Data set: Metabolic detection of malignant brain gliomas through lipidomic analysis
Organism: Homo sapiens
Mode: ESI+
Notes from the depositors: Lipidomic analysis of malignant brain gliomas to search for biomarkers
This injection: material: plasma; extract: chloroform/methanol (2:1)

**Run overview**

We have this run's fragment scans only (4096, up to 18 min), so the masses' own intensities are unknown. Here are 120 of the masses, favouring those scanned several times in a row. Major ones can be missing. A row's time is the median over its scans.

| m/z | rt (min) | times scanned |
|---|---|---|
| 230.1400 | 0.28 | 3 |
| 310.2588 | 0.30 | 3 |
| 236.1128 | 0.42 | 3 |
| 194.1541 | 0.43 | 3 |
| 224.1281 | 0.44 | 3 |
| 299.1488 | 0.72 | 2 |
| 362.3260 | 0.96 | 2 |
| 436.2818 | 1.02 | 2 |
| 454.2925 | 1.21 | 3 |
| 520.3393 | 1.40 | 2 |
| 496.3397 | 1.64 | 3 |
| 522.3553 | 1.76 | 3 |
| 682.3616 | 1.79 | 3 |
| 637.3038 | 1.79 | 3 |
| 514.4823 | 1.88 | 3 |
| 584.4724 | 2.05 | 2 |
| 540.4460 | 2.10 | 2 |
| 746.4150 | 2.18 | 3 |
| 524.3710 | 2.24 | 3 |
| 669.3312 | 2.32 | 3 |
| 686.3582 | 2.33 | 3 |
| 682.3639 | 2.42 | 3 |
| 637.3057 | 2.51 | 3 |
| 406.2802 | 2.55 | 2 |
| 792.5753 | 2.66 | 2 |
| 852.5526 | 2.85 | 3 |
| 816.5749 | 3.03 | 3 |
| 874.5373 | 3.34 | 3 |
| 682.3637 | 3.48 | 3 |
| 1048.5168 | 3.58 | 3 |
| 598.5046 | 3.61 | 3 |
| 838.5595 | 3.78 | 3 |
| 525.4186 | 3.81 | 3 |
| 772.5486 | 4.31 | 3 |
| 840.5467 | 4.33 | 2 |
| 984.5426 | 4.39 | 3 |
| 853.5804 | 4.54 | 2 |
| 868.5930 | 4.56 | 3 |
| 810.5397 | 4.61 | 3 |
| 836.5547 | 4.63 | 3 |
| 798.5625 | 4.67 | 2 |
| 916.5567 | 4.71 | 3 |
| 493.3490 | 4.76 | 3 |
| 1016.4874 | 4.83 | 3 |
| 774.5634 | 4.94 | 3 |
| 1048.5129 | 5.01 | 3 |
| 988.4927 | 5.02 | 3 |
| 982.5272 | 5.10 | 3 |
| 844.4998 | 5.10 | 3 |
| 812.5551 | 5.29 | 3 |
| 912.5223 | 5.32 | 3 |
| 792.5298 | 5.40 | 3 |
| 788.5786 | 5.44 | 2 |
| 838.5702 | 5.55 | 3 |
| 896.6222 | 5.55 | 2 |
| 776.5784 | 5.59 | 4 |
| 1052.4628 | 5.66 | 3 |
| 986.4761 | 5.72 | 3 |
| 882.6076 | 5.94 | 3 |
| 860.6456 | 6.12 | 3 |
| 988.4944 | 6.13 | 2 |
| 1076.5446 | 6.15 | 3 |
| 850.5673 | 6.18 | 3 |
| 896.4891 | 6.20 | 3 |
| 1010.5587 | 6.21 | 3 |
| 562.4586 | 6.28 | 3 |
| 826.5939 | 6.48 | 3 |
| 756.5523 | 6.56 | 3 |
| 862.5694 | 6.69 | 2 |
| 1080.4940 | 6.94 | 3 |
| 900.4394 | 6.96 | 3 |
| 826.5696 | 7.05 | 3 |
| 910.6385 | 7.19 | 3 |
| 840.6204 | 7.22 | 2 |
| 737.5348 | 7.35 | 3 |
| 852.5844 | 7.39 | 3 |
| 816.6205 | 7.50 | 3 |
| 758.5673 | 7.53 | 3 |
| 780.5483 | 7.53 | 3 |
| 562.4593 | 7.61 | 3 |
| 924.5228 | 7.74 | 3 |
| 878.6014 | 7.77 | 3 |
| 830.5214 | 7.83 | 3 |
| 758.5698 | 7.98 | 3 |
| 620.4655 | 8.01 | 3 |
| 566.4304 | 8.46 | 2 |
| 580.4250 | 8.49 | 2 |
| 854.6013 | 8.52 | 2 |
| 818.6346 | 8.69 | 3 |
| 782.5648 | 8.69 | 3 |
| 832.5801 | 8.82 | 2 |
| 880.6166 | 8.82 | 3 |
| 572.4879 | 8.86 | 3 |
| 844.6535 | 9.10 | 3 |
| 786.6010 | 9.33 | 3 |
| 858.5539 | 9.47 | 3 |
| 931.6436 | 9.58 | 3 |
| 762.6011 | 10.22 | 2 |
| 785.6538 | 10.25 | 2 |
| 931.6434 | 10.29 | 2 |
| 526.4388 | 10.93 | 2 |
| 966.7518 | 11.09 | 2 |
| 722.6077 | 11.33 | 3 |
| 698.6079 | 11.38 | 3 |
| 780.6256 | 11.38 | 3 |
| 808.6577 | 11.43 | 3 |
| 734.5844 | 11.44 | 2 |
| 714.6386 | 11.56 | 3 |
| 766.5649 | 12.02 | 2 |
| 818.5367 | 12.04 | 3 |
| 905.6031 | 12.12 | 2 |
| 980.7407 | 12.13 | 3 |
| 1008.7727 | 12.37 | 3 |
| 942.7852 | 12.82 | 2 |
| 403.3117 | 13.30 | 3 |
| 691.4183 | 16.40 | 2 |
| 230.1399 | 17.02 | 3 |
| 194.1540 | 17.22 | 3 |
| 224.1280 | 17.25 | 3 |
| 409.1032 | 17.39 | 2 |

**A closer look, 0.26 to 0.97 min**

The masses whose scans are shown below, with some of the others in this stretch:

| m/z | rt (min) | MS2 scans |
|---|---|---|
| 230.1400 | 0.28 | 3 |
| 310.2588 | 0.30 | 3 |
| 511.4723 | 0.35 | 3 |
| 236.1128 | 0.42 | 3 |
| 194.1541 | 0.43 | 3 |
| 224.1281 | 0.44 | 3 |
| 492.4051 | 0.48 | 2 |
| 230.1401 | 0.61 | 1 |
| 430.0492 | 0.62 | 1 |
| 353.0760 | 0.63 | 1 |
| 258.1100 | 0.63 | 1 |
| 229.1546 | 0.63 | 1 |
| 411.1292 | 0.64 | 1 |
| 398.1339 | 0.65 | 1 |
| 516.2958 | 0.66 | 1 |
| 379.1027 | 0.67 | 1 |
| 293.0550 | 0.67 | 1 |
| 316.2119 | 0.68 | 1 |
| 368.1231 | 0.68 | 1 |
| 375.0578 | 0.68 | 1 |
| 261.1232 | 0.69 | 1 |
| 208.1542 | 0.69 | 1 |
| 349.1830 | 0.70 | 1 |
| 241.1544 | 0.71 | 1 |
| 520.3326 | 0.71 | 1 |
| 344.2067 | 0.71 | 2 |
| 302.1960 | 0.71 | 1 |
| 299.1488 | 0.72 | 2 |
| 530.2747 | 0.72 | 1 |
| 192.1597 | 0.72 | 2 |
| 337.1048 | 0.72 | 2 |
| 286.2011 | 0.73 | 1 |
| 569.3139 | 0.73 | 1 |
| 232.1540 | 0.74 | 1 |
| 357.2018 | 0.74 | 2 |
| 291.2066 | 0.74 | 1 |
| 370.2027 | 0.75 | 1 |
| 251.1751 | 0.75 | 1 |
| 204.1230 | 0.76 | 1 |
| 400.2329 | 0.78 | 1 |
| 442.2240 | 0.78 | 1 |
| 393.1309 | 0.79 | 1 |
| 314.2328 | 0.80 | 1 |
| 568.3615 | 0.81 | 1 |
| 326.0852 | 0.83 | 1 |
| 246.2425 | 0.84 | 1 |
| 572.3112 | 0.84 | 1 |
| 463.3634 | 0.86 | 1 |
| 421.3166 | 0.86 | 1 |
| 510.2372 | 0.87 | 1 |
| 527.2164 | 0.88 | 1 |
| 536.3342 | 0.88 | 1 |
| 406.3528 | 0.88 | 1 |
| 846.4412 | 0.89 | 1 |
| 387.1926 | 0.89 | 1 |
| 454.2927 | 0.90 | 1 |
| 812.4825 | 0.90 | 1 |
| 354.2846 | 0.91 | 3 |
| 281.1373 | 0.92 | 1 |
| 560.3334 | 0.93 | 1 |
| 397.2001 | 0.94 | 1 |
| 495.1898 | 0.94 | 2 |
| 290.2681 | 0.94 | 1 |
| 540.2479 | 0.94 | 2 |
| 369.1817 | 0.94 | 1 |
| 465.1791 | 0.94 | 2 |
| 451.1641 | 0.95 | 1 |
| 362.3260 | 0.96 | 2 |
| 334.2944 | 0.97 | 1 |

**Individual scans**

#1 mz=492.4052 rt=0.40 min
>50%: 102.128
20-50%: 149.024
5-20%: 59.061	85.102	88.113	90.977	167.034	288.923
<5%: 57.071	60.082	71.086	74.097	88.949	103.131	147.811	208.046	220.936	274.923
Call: Ion formula C30H54NO4+; adduct and structure open. Confidence 0.97. Likely class: Benzene and substituted derivatives.
Peak formulas, by exact mass:
  71.086 C5H11+
  85.102 C6H13+
  149.024 C8H5O3+
  167.034 C8H7O4+

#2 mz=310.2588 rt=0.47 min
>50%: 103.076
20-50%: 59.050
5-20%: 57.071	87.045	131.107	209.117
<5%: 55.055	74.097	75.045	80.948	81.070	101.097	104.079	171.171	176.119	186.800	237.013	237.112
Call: Ion C15H36NO5+, likely [M+NH4]+ of C15H32O5; structure open. Confidence 0.97. Likely class: Organooxygen compounds.
Peak formulas, by exact mass:
  57.071 C4H9+
  59.050 C3H7O+
  87.045 C4H7O2+
  103.076 C5H11O2+
  131.107 C7H15O2+
Candidates for C15H32O5 [M+NH4]+, with the chance of each:
  CCCCOCCOCCOCOCCOCCCC (in silico) 19%
  other 81%

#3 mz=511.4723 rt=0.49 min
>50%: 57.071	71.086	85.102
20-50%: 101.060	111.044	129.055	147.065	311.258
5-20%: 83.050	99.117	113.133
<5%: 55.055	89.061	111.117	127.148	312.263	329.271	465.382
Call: Ion formula C32H63O4+; adduct and structure open. Confidence 0.98. Likely class: Fatty Acyls.
Peak formulas, by exact mass:
  57.071 C4H9+
  71.086 C5H11+
  83.050 C5H7O+
  85.102 C6H13+
  99.117 C7H15+
  101.060 C5H9O2+
  111.044 C6H7O2+
  113.133 C8H17+
  129.055 C6H9O3+
  147.065 C6H11O4+
  311.258 C19H35O3+

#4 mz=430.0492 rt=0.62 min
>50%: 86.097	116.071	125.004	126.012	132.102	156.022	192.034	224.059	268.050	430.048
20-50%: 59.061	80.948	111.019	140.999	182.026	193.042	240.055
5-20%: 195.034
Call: Tentative composition C14H16N5O7S2+. Confidence 0.53.
Peak formulas, by exact mass:
  59.061 C2H7N2+
  111.019 C4H3N2O2+
  116.071 C5H10NO2+
  125.004 C4H3N3S+•
  126.012 C4H4N3S+
  140.999 C4H3N3OS+•
  156.022 C5H6N3OS+
  430.048 C14H16N5O7S2+ (precursor)

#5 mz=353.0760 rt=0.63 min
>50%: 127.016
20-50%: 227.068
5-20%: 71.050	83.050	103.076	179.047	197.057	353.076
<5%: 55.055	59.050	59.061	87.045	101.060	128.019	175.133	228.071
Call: Ion C9H23O10P2+, likely [M+H]+ of C9H22O10P2; structure open. Confidence 0.92.
Peak formulas, by exact mass:
  71.050 C4H7O+
  83.050 C5H7O+
  103.076 C5H11O2+
  127.016 C2H8O4P+
  179.047 C6H12O4P+
  197.057 C6H14O5P+
  227.068 C7H16O6P+
  353.076 C9H23O10P2+ (precursor)
Candidates for C9H22O10P2 [M+H]+, with the chance of each:
  COP(=O)(OC)OCC(CO)(CO)COP(=O)(OC)OC (in silico) 21%
  other 79%

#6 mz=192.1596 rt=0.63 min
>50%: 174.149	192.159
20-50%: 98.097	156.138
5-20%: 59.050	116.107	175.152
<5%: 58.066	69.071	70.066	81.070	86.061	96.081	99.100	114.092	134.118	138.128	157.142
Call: Putatively Triisopropanolamine (C9H21NO3, [M+H]+): CC(O)CN(CC(C)O)CC(C)O.
Peak formulas, by exact mass:
  59.050 C3H7O+
  81.070 C6H9+
  96.081 C6H10N+
  98.097 C6H12N+
  114.092 C6H12NO+
  116.107 C6H14NO+
  138.128 C9H16N+
  156.138 C9H18NO+
  174.149 C9H20NO2+
  192.159 C9H22NO3+ (precursor)

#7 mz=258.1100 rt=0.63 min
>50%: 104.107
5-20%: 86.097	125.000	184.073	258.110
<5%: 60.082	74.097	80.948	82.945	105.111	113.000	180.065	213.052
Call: Glycero-3-phosphocholine, C8H21NO6P, [M]+, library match (level 2). SMILES C[N+](C)(C)CCOP(=O)(O)OCC(O)CO. Belongs to Glycerophospholipids.
Peak formulas, by exact mass:
  60.082 C3H10N+
  86.097 C5H12N+
  104.107 C5H14NO+
  125.000 C2H6O4P+
  184.073 C5H15NO4P+
  258.110 C8H21NO6P+ (precursor)

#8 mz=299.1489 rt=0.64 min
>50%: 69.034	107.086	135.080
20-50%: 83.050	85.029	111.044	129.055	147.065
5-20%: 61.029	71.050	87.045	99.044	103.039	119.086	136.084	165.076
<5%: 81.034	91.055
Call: Ion C15H23O6+, likely [M+H]+ of C15H22O6; structure open. Confidence 0.98.
Peak formulas, by exact mass:
  61.029 C2H5O2+
  69.034 C4H5O+
  71.050 C4H7O+
  81.034 C5H5O+
  83.050 C5H7O+
  85.029 C4H5O2+
  87.045 C4H7O2+
  91.055 C7H7+
  99.044 C5H7O2+
  103.039 C4H7O3+
  107.086 C8H11+
  111.044 C6H7O2+
  119.086 C9H11+
  129.055 C6H9O3+
  135.080 C9H11O+
  147.065 C6H11O4+
  165.076 C6H13O5+
Candidates for C15H22O6 [M+H]+, with the chance of each:
  Cc1ccc(C2OCC(O)C(C(O)C(O)CO)O2)cc1C 14%
  Cc1ccc(C2OC(CO)C(O)C(C(O)CO)O2)cc1C 11%
  Cc1ccc(C2OCC(O)C(C(O)C(O)CO)O2)c(C)c1 5%
  other 70%

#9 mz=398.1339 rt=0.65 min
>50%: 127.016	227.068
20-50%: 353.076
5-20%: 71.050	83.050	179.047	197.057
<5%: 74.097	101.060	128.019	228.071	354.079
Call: Ion C11H30NO10P2+, likely [M+NH4]+ of C11H26O10P2; structure open. Confidence 0.92.
Peak formulas, by exact mass:
  71.050 C4H7O+
  83.050 C5H7O+
  127.016 C2H8O4P+
  179.047 C6H12O4P+
  197.057 C6H14O5P+
  227.068 C7H16O6P+
  353.076 C9H23O10P2+
Candidates for C11H26O10P2 [M+NH4]+, with the chance of each:
  CCOP(=O)(OCC)OCC(CO)(CO)COP(=O)(OC)OC (in silico) 22%
  other 78%

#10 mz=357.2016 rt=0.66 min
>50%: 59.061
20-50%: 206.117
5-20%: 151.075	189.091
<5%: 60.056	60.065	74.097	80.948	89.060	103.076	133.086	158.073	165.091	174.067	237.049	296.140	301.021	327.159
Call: Candidate ion formulas, none certain: C17H29N2O6+ 0.53. The first would be C17H28N2O6 as [M+H]+. If C17H29N2O6+: fragments: 206.117 C12H16NO2+, 189.091 C12H13O2+, 151.075 C9H11O2+, 59.061 C2H7N2+.

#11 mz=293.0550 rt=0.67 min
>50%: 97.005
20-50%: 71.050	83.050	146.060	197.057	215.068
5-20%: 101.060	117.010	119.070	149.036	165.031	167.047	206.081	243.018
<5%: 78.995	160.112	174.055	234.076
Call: Ion C7H19O8P2+, likely [M+H]+ of C7H18O8P2; structure open. Confidence 0.94. Likely class: Organic phosphonic acids and derivatives.
Peak formulas, by exact mass:
  71.050 C4H7O+
  83.050 C5H7O+
  97.005 CH6O3P+
  101.060 C5H9O2+
  119.070 C5H11O3+
  149.036 C5H10O3P+
  165.031 C5H10O4P+
  167.047 C5H12O4P+
  197.057 C6H14O5P+
  243.018 C6H13O6P2+
Candidates for C7H18O8P2 [M+H]+, with the chance of each:
  CP(=O)(O)OCC(CO)(CO)COP(C)(=O)O 46%
  other 54%

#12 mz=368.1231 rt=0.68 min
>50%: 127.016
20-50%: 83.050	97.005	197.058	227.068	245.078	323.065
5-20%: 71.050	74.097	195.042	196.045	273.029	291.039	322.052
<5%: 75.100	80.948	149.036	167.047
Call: Mass differences fit C2H7N to 323.065. Small ions: 74.097 C4H12N+, 71.050 C4H7O+.

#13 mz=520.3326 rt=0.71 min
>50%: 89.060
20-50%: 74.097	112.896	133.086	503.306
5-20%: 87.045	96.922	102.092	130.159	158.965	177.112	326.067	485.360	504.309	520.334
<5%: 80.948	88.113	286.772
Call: Ion formula C22H50NO12+; adduct and structure open. Confidence 0.98. Likely class: Organooxygen compounds.
Peak formulas, by exact mass:
  87.045 C4H7O2+
  89.060 C4H9O2+
  133.086 C6H13O3+
  177.112 C8H17O4+
  503.306 C22H47O12+
  520.334 C22H50NO12+ (precursor)

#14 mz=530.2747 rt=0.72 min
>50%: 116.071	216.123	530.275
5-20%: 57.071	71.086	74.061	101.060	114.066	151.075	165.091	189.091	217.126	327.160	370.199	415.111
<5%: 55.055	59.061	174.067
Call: Ion C29H40NO8+, likely [M]+ of C29H40NO8; structure open. Confidence 0.95. Likely class: Isoquinolines and derivatives.
Peak formulas, by exact mass:
  57.071 C4H9+
  71.086 C5H11+
  74.061 C3H8NO+
  101.060 C5H9O2+
  116.071 C5H10NO2+
  151.075 C9H11O2+
  165.091 C10H13O2+
  189.091 C12H13O2+
  216.123 C10H18NO4+
  327.160 C20H23O4+
  530.275 C29H40NO8+ (precursor)

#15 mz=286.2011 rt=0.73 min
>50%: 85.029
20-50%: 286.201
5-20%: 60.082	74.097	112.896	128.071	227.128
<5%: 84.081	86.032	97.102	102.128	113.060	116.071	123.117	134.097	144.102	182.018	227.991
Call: Level 3: CAR 8:1 | C15H27NO4 | [M+H]+. The chain is known only by its carbons and double bonds.
Peak formulas, by exact mass:
  60.082 C3H10N+
  74.097 C4H12N+
  85.029 C4H5O2+
  128.071 C6H10NO2+
  134.097 C9H12N+
  227.128 C12H19O4+
  286.201 C15H28NO4+ (precursor)

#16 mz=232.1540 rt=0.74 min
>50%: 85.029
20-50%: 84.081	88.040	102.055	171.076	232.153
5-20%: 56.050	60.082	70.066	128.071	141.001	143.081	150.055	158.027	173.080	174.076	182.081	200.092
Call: Level 3: CAR 4:0 | C11H21NO4 | [M+H]+.
Peak formulas, by exact mass:
  56.050 C3H6N+
  60.082 C3H10N+
  70.066 C4H8N+
  84.081 C5H10N+
  85.029 C4H5O2+
  88.040 C3H6NO2+
  102.055 C4H8NO2+
  128.071 C6H10NO2+
  173.080 C8H13O4+
  174.076 C7H12NO4+
  232.153 C11H22NO4+ (precursor)

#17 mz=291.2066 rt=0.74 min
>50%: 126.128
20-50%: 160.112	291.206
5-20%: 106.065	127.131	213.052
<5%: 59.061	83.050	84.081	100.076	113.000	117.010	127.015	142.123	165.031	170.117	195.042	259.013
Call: Ion C17H27N2O2+, likely [M+H]+ of C17H26N2O2; structure open. Confidence 0.79.
Peak formulas, by exact mass:
  106.065 C7H8N+
  126.128 C8H16N+
  160.112 C11H14N+
  291.206 C17H27N2O2+ (precursor)

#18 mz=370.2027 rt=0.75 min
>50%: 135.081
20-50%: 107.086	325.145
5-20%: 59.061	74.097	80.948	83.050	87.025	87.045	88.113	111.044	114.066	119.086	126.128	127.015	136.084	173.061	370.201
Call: Tentative composition C22H28NO4+. Confidence 0.72.
Peak formulas, by exact mass:
  74.097 C4H12N+
  83.050 C5H7O+
  87.045 C4H7O2+
  88.113 C5H14N+
  107.086 C8H11+
  111.044 C6H7O2+
  119.086 C9H11+
  126.128 C8H16N+
  135.081 C9H11O+
  173.061 C11H9O2+
  325.145 C20H21O4+
  370.201 C22H28NO4+ (precursor)

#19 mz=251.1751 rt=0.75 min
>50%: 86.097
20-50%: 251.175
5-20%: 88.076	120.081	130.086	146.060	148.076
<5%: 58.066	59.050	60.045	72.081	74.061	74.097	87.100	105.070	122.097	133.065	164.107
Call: [M+H]+, C14H22N2O2, CC[N+]([O-])(CC)CC(=O)Nc1c(C)cccc1C, Lidocaine-N-Oxide [level 2]. (Carboxylic acids and derivatives).
Peak formulas, by exact mass:
  58.066 C3H8N+
  72.081 C4H10N+
  74.061 C3H8NO+
  74.097 C4H12N+
  86.097 C5H12N+
  88.076 C4H10NO+ (*[N+]([O-])(CC)CC)
  120.081 C8H10N+ (*Nc1c(C)cccc1C)
  122.097 C8H12N+ (*Nc1c(C)cccc1C)
  130.086 C6H12NO2+ (*C(=O)C[N+]([O-])(CC)CC)
  148.076 C9H10NO+ (*C(=O)Nc1c(C)cccc1C)
  164.107 C10H14NO+ (*CC(=O)Nc1c(C)cccc1C)
  251.175 C14H23N2O2+ (precursor)

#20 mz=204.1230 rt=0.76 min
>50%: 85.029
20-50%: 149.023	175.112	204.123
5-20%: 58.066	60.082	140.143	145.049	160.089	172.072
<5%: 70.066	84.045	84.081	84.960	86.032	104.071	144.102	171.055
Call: Ion formula C9H18NO4+; adduct and structure open. Confidence 1.00.
Peak formulas, by exact mass:
  58.066 C3H8N+
  60.082 C3H10N+
  85.029 C4H5O2+
  144.102 C7H14NO2+
  145.049 C6H9O4+
  204.123 C9H18NO4+ (precursor)

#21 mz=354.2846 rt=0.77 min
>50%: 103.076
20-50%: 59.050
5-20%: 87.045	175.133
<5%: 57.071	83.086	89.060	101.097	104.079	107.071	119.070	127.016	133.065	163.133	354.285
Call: Ion C17H40NO6+, likely [M+NH4]+ of C17H36O6; structure open. Confidence 0.95. Likely class: Organooxygen compounds.
Peak formulas, by exact mass:
  59.050 C3H7O+
  87.045 C4H7O2+
  103.076 C5H11O2+
  175.133 C9H19O3+
  354.285 C17H40NO6+ (precursor)
Candidates for C17H36O6 [M+NH4]+, with the chance of each:
  CCCCOCCOCCOCOCCOCCOCCCC 42%
  other 58%

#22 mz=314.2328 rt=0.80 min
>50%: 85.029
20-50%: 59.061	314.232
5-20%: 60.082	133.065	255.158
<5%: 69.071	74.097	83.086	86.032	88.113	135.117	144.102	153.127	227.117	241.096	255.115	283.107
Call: Fragments are those of a acylcarnitine. Mass fits CAR 10:1, C17H31NO4, as [M+H]+.
Peak formulas, by exact mass:
  60.082 C3H10N+
  85.029 C4H5O2+
  133.065 C9H9O+
  255.158 C14H23O4+
  314.232 C17H32NO4+ (precursor)

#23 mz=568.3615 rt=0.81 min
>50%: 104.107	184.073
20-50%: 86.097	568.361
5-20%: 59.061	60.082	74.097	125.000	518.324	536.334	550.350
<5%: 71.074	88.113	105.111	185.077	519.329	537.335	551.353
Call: Ion C27H55NO9P+, likely [M+H]+ of C27H54NO9P; structure open. Confidence 0.98. Likely class: Glycerophospholipids.
Peak formulas, by exact mass:
  60.082 C3H10N+
  74.097 C4H12N+
  86.097 C5H12N+
  104.107 C5H14NO+
  125.000 C2H6O4P+
  184.073 C5H15NO4P+
  518.324 C26H49NO7P+
  536.334 C26H51NO8P+
  550.350 C27H53NO8P+
  568.361 C27H55NO9P+ (precursor)
Candidates for C27H54NO9P [M+H]+, with the chance of each:
  COC(=O)CCCCCCCCCCCCCCCCC(=O)OCC(O)COP(=O)([O-])OCC[N+](C)(C)C (in silico) 14%
  other 86%

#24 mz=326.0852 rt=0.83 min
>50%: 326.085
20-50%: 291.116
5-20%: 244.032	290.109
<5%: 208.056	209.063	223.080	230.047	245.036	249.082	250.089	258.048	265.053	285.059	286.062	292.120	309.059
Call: Midazolam, C18H13ClFN3, [M+H]+, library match (level 2). SMILES Cc1ncc2n1-c1ccc(Cl)cc1C(c1ccccc1F)=NC2.
Peak formulas, by exact mass:
  208.056 C14H7FN+
  209.063 C14H8FN+•
  230.047 C12H9ClN3+ (*C1=NCc2cnc(C)n2-c2ccc(Cl)cc21)
  244.032 C14H8ClFN+
  249.082 C16H10FN2+
  258.048 C15H10ClFN+
  265.053 C16H10ClN2+
  285.059 C16H11ClFN2+
  290.109 C18H13FN3+
  291.116 C18H14FN3+•
  309.059 C18H11ClFN2+
  326.085 C18H14ClFN3+ (precursor)

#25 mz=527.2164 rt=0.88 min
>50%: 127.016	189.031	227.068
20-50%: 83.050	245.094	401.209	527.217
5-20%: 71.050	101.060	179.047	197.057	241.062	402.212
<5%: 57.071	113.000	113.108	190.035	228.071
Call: Ion C22H41O10P2+, likely [M+H]+ of C22H40O10P2; structure open. Confidence 0.91.
Peak formulas, by exact mass:
  71.050 C4H7O+
  83.050 C5H7O+
  101.060 C5H9O2+
  127.016 C2H8O4P+
  179.047 C6H12O4P+
  189.031 C7H10O4P+
  197.057 C6H14O5P+
  227.068 C7H16O6P+
  241.062 C11H14O4P+
  245.094 C11H18O4P+
  401.209 C20H34O6P+
  527.217 C22H41O10P2+ (precursor)
Candidates for C22H40O10P2 [M+H]+, with the chance of each:
  COP(=O)(OC)OCC(CO)(CO)COP(=O)(OC)Oc1ccc(C(C)(C)C)cc1C(C)(C)C (in silico) 13%
  COP(=O)(OC)OCC(CO)(CO)COP(=O)(OC)Oc1c(C(C)(C)C)cccc1C(C)(C)C (in silico) 4%
  other 83%

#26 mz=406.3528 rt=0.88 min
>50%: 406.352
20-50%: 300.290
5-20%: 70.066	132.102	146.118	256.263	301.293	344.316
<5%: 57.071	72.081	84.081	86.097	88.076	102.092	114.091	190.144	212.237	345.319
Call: Ion formula C22H48NO5+; adduct and structure open. Confidence 0.98. Likely class: Organonitrogen compounds.
Peak formulas, by exact mass:
  57.071 C4H9+
  70.066 C4H8N+
  72.081 C4H10N+
  84.081 C5H10N+
  86.097 C5H12N+
  88.076 C4H10NO+
  102.092 C5H12NO+
  114.091 C6H12NO+
  132.102 C6H14NO2+
  146.118 C7H16NO2+
  190.144 C9H20NO3+
  212.237 C14H30N+
  256.263 C16H34NO+
  300.290 C18H38NO2+
  344.316 C20H42NO3+
  406.352 C22H48NO5+ (precursor)

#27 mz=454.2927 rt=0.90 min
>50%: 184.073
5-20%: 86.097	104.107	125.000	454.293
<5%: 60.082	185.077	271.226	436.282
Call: Fragments are those of a lysophosphatidylcholine. Mass fits LPC 13:0, C21H44NO7P, as [M+H]+.
Peak formulas, by exact mass:
  86.097 C5H12N+
  104.107 C5H14NO+
  125.000 C2H6O4P+
  184.073 C5H15NO4P+
  454.293 C21H45NO7P+ (precursor)

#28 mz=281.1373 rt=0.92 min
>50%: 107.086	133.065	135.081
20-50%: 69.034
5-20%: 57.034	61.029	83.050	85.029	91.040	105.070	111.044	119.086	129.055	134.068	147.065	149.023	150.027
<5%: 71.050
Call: Ion formula C15H21O5+; adduct and structure open. Confidence 0.99.
Peak formulas, by exact mass:
  57.034 C3H5O+
  61.029 C2H5O2+
  69.034 C4H5O+
  71.050 C4H7O+
  83.050 C5H7O+
  85.029 C4H5O2+
  91.040 C3H7O3+
  105.070 C8H9+
  107.086 C8H11+
  111.044 C6H7O2+
  119.086 C9H11+
  129.055 C6H9O3+
  133.065 C9H9O+
  135.081 C9H11O+
  147.065 C6H11O4+
  149.023 C8H5O3+

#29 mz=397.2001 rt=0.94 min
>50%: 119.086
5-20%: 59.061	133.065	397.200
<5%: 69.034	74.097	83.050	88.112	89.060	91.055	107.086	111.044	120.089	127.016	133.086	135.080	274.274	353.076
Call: Ion formula C24H29O5+; adduct and structure open. Confidence 0.96.
Peak formulas, by exact mass:
  119.086 C9H11+
  133.065 C9H9O+
  397.200 C24H29O5+ (precursor)
Candidates for C24H30O6 [M+H-H2O]+, with the chance of each:
  Dimethyldibenzylidene sorbitol, Cc1ccc(C2OC3COC(c4ccc(C)c(C)c4)OC3C(C(O)CO)O2)cc1C 21%
  Cc1ccc(C)c(C2OC3COC(c4cc(C)ccc4C)OC3C(C(O)CO)O2)c1 7%
  other 72%

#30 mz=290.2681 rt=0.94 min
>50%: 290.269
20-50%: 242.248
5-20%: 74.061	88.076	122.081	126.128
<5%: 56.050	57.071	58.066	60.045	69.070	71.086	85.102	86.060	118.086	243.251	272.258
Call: Ion C16H36NO3+, likely [M+H]+ of C16H35NO3; structure open. Confidence 0.90. Likely class: Organonitrogen compounds.
Peak formulas, by exact mass:
  56.050 C3H6N+
  57.071 C4H9+
  58.066 C3H8N+
  60.045 C2H6NO+
  71.086 C5H11+
  74.061 C3H8NO+
  88.076 C4H10NO+
  118.086 C5H12NO2+
  122.081 C4H12NO3+
  126.128 C8H16N+
  242.248 C15H32NO+
  272.258 C16H34NO2+
  290.269 C16H36NO3+ (precursor)
Candidates for C16H35NO3 [M+H]+, with the chance of each:
  N,N-bis(2-hydroxyethyl)dodecan-1-amine oxide, CCCCCCCCCCCC[N+]([O-])(CCO)CCO 49%
  other 51%

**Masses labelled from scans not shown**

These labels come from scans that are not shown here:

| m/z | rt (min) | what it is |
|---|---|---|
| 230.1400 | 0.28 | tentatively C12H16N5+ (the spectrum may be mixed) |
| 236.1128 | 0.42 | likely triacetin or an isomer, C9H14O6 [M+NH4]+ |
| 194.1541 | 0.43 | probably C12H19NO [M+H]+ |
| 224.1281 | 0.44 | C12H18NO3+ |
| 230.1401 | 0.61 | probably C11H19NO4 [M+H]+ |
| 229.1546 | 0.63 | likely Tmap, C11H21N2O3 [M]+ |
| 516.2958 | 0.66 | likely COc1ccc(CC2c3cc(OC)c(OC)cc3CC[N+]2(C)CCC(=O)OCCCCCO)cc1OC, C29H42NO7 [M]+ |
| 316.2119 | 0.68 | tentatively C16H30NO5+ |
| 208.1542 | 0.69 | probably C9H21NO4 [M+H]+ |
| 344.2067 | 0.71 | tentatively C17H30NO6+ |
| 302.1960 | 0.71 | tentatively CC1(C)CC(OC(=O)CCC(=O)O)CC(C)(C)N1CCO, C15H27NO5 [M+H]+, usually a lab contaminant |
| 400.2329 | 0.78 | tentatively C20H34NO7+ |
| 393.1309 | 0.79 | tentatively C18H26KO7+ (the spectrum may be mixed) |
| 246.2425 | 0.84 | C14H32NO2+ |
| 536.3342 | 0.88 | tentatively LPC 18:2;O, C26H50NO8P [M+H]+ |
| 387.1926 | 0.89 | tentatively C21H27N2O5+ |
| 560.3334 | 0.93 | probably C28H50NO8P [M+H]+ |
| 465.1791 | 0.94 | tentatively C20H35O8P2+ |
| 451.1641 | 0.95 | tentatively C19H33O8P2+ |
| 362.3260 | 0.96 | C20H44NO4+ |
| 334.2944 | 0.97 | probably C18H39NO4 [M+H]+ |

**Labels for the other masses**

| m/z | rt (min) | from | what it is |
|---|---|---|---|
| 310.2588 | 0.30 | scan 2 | probably C15H32O5 [M+NH4]+ |
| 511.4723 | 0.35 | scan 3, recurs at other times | C32H63O4+ (perhaps background, or a peak's tail) |
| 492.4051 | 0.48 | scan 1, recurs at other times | C30H54NO4+ (perhaps background, or a peak's tail) |
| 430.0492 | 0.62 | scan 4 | tentatively C14H16N5O7S2+ |
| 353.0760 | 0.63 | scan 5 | probably C9H22O10P2 [M+H]+ |
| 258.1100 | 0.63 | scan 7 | putatively Glycero-3-phosphocholine, C8H21NO6P [M]+ |
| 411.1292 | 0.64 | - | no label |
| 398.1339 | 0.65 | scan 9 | probably C11H26O10P2 [M+NH4]+ |
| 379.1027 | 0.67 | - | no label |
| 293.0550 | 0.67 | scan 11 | probably C7H18O8P2 [M+H]+ |
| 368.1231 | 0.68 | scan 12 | no label |
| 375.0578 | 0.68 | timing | probably [M+Na]+ of the molecule that gives 353.0760 (C9H22O10P2) |
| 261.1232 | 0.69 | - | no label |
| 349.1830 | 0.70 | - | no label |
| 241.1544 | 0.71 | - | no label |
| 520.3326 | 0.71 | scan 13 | C22H50NO12+ |
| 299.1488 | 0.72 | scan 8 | probably C15H22O6 [M+H]+ |
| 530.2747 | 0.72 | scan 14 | probably C29H40NO8 [M]+ |
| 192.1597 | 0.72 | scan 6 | putatively Triisopropanolamine, C9H21NO3 [M+H]+, usually a lab contaminant |
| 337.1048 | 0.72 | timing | probably [M+K]+ of the molecule that gives 299.1488 (C15H22O6) |
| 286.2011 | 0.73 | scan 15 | CAR 8:1, C15H27NO4 [M+H]+ |
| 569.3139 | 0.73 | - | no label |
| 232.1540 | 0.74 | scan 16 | CAR 4:0, C11H21NO4 [M+H]+ |
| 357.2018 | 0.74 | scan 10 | no label |
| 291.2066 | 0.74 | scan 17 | probably C17H26N2O2 [M+H]+ |
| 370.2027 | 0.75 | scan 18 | tentatively C22H28NO4+ |
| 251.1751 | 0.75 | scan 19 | putatively Lidocaine-N-Oxide, C14H22N2O2 [M+H]+ |
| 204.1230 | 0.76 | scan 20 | C9H18NO4+ |
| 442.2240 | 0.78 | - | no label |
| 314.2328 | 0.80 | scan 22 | CAR 10:1, C17H31NO4 [M+H]+ |
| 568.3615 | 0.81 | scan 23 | probably C27H54NO9P [M+H]+ |
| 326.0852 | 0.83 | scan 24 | putatively Midazolam, C18H13ClFN3 [M+H]+ |
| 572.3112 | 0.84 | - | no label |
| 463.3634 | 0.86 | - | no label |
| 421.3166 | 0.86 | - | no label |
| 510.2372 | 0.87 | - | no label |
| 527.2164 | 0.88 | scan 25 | probably C22H40O10P2 [M+H]+ |
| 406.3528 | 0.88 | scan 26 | C22H48NO5+ |
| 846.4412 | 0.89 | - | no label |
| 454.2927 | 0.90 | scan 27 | LPC 13:0, C21H44NO7P [M+H]+ |
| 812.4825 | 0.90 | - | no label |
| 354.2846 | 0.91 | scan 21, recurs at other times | probably C17H36O6 [M+NH4]+ (perhaps background, or a peak's tail) |
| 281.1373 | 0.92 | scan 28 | C15H21O5+ |
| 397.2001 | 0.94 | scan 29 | C24H29O5+ |
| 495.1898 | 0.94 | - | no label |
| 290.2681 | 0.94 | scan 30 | probably C16H35NO3 [M+H]+ |
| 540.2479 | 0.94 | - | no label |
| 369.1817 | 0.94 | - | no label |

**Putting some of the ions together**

- At 0.63 min, 2 masses probably come from one molecule, C9H22O10P2: 353.0760 [M+H]+ and 375.0578 [M+Na]+.
- At 0.72 min, 2 masses probably come from one molecule, C15H22O6: 299.1488 [M+H]+ and 337.1048 [M+K]+.